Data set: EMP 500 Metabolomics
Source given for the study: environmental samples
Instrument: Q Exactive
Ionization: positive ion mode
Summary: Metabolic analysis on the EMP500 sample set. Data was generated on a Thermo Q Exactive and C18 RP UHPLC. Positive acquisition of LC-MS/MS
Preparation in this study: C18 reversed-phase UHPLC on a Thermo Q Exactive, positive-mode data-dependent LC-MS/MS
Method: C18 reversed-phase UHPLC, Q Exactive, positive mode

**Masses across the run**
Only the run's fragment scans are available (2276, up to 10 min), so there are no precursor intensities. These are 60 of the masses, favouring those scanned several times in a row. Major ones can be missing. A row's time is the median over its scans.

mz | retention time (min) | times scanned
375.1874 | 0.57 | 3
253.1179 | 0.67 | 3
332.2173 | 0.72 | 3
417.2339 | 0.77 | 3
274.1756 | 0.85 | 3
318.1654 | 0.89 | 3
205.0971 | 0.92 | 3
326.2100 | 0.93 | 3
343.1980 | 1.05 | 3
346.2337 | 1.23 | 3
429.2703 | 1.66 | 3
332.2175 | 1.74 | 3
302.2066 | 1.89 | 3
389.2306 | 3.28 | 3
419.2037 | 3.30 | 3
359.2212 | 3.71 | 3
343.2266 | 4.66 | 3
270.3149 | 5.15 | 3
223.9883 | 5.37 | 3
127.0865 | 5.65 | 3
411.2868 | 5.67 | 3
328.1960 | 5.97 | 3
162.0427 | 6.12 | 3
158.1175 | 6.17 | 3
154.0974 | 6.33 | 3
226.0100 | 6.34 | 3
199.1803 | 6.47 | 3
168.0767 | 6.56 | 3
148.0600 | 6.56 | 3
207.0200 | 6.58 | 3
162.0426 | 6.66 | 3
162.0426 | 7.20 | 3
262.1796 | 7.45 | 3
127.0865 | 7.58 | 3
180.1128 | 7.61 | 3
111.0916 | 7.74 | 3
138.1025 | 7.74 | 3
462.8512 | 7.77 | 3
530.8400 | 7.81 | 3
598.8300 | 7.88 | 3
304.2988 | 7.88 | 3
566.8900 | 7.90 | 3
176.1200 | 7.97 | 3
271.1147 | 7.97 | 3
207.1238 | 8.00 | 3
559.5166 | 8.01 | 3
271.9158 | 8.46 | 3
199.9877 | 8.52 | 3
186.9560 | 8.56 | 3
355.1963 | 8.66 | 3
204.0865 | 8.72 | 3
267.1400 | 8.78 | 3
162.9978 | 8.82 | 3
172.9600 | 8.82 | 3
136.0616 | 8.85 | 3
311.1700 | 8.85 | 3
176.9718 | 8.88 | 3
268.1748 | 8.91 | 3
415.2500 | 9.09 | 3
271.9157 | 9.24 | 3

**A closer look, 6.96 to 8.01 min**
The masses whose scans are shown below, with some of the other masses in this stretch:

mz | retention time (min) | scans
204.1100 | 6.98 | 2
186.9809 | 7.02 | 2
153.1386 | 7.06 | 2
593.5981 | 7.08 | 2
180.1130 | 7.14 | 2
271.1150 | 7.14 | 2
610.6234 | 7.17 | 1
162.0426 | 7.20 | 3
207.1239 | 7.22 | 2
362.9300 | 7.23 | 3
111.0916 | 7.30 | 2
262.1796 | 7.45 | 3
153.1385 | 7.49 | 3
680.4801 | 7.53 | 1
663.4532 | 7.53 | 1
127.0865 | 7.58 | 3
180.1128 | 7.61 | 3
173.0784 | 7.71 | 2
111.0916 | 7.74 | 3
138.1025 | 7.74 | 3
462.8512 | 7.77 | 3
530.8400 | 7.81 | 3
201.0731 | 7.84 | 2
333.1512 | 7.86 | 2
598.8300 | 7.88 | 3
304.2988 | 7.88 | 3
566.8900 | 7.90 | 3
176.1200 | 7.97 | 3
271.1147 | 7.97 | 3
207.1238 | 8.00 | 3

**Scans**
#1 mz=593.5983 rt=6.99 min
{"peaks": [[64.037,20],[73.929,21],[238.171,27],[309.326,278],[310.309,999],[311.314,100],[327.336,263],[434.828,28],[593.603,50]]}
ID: Likely CCCCCCCCCCCCCCCCCC(=O)NCCNC(=O)CCCCCCCCCCCCCCCCC or a close isomer (C38H76N2O2, [M+H]+). Likely class: Fatty Acyls.
Assigned peaks:
593.603: C38H77N2O2+ precursor
327.336: C20H43N2O+
310.309: C20H40NO+
309.326: C20H41N2+

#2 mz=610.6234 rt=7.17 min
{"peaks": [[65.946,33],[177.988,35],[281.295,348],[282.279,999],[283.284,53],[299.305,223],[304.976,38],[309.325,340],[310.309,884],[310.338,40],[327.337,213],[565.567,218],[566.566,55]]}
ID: Comes out with scan 1, and the two masses fit one molecule, C38H76N2O2, as [M+H]+ there and [M+NH4]+ here. So this ion is probably C38H80N3O2+.
Assigned peaks:
565.567: C36H73N2O2+
327.337: C20H43N2O+
309.325: C20H41N2+
299.305: C18H39N2O+
282.279: C18H36NO+
281.295: C18H37N2+

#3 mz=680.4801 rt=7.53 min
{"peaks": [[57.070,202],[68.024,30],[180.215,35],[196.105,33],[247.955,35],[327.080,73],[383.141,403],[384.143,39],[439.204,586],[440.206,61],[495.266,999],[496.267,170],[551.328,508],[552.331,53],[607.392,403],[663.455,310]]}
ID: Likely Tris(2,4-di-tert-butylphenyl)phosphate, CC(C)(C)c1ccc(OP(=O)(Oc2ccc(C(C)(C)C)cc2C(C)(C)C)Oc2ccc(C(C)(C)C)cc2C(C)(C)C)c(C(C)(C)C)c1 (C42H63O4P, [M+NH4]+). Likely class: Organic phosphoric acids and derivatives.
Chance of each structure for C42H63O4P [M+NH4]+:
Tris(2,4-di-tert-butylphenyl)phosphate, CC(C)(C)c1ccc(OP(=O)(Oc2ccc(C(C)(C)C)cc2C(C)(C)C)Oc2ccc(C(C)(C)C)cc2C(C)(C)C)c(C(C)(C)C)c1, p=86%
other, p=14%
Assigned peaks:
663.455: C42H64O4P+
607.392: C38H56O4P+
551.328: C34H48O4P+
495.266: C30H40O4P+
439.204: C26H32O4P+
383.141: C22H24O4P+
57.070: C4H9+

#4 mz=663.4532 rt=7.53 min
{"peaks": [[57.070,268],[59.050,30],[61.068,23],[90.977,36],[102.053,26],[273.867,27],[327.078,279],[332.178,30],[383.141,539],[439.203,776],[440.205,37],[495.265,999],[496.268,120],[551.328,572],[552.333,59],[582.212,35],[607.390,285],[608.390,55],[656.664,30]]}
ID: Appears at about the same time as scan 3, and together they fit one molecule, C42H63O4P, as [M+NH4]+ there and [M+H]+ here. Formula C42H63O4P, ion [M+H]+. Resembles Tris(2,4-di-tert-butylphenyl)phosphate (CC(C)(C)c1ccc(OP(=O)(Oc2ccc(C(C)(C)C)cc2C(C)(C)C)Oc2ccc(C(C)(C)C)cc2C(C)(C)C)c(C(C)(C)C)c1) but not peak for peak; possibly an isomer. Belongs to Organic acids and derivatives > Organic phosphoric acids and derivatives.
Assigned peaks:
607.390: C38H56O4P+
551.328: C34H48O4P+
495.265: C30H40O4P+
439.203: C26H32O4P+
383.141: C22H24O4P+
327.078: C18H16O4P+

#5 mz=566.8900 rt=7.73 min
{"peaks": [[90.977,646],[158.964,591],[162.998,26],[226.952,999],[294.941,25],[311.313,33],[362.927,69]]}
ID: Reads as salt cluster ion.

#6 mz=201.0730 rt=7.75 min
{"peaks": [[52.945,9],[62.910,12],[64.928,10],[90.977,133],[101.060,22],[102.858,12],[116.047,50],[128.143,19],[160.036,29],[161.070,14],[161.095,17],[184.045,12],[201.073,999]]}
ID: Tentative composition C7H14NaO5+. A better scan would help confirm this.

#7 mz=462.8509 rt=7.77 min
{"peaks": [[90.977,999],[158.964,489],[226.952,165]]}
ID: Likely salt cluster ion: C4H8O10Cl2Na6K+.

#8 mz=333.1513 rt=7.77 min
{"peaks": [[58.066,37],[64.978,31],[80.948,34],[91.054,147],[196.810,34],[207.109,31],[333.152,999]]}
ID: Composition C13H26NaO8+; not identified further. This ion alone may not settle the call.

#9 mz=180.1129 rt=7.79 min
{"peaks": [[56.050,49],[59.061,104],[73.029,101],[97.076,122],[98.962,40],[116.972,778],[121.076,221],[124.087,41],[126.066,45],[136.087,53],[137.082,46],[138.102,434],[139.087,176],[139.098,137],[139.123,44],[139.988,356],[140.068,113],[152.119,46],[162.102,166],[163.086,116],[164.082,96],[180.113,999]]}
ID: Ion C9H14N3O+, likely [M+H]+ of C9H13N3O; structure open.

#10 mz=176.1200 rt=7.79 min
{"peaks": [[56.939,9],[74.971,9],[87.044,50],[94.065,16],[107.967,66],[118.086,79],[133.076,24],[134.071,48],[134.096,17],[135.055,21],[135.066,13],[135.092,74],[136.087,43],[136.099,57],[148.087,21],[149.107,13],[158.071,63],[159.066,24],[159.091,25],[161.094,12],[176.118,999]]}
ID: Tentative composition C10H14N3+.
Assigned peaks:
176.118: C10H14N3+ precursor
161.094: C9H11N3+•
159.091: C10H11N2+
149.107: C9H13N2+
148.087: C8H10N3+
136.099: C8H12N2+•
136.087: C7H10N3+
135.092: C8H11N2+
134.096: C9H12N+
134.071: C7H8N3+
133.076: C8H9N2+
94.065: C6H8N+

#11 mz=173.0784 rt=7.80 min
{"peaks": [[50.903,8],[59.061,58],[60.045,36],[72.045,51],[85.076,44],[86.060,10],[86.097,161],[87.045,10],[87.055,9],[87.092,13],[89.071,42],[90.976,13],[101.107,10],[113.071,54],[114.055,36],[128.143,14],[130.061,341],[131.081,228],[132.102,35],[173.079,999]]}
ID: Low-mass fragments fit 131.081 C5H11N2O2+, 114.055 C5H8NO2+, 113.071 C5H9N2O+.

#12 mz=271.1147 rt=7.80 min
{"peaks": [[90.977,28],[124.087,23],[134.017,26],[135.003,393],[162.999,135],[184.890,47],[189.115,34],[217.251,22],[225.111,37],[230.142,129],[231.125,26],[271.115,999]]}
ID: Reads as inorganic or metal-containing ion. A better scan would help confirm this.

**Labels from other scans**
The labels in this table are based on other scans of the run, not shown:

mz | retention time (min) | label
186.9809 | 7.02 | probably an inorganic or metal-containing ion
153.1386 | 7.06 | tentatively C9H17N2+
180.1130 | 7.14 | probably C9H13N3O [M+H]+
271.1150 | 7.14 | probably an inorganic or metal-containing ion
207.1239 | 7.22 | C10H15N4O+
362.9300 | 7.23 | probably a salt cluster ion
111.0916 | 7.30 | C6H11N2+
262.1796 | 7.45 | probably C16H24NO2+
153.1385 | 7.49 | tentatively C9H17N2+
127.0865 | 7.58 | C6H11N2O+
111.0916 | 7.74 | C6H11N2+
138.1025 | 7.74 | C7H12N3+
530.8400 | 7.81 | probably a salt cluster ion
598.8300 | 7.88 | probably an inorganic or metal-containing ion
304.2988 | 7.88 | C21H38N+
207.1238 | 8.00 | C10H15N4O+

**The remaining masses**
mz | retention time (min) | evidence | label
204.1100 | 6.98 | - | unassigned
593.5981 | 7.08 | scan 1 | likely CCCCCCCCCCCCCCCCCC(=O)NCCNC(=O)CCCCCCCCCCCCCCCCC or an isomer, C38H76N2O2 [M+H]+, usually a lab contaminant
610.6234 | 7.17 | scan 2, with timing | probably [M+NH4]+ of the molecule that gives 593.5981 (C38H76N2O2), usually a lab contaminant
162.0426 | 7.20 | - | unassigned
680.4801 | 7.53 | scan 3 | likely Tris(2,4-di-tert-butylphenyl)phosphate, C42H63O4P [M+NH4]+, usually a lab contaminant
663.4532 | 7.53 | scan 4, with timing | probably [M+H]+ of the molecule that gives 680.4801 (likely Tris(2,4-di-tert-butylphenyl)phosphate), usually a lab contaminant
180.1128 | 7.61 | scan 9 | probably C9H13N3O [M+H]+
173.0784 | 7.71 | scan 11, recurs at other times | unassigned (perhaps background, or a peak's tail)
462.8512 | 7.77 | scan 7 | probably a salt cluster ion
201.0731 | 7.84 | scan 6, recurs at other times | tentatively C7H14NaO5+ (perhaps background, or a peak's tail)
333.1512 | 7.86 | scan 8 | probably C13H26NaO8+
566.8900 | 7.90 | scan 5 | probably a salt cluster ion
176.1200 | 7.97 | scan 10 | tentatively C10H14N3+
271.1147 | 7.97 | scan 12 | probably an inorganic or metal-containing ion

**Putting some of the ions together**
- At 7.08 min, 2 masses probably come from one molecule, likely CCCCCCCCCCCCCCCCCC(=O)NCCNC(=O)CCCCCCCCCCCCCCCCC or an isomer (C38H76N2O2), usually a lab contaminant: 593.5981 [M+H]+ and 610.6234 [M+NH4]+.
- At 7.53 min, 2 masses probably come from one molecule, likely Tris(2,4-di-tert-butylphenyl)phosphate (C42H63O4P), usually a lab contaminant: 680.4801 [M+NH4]+ and 663.4532 [M+H]+.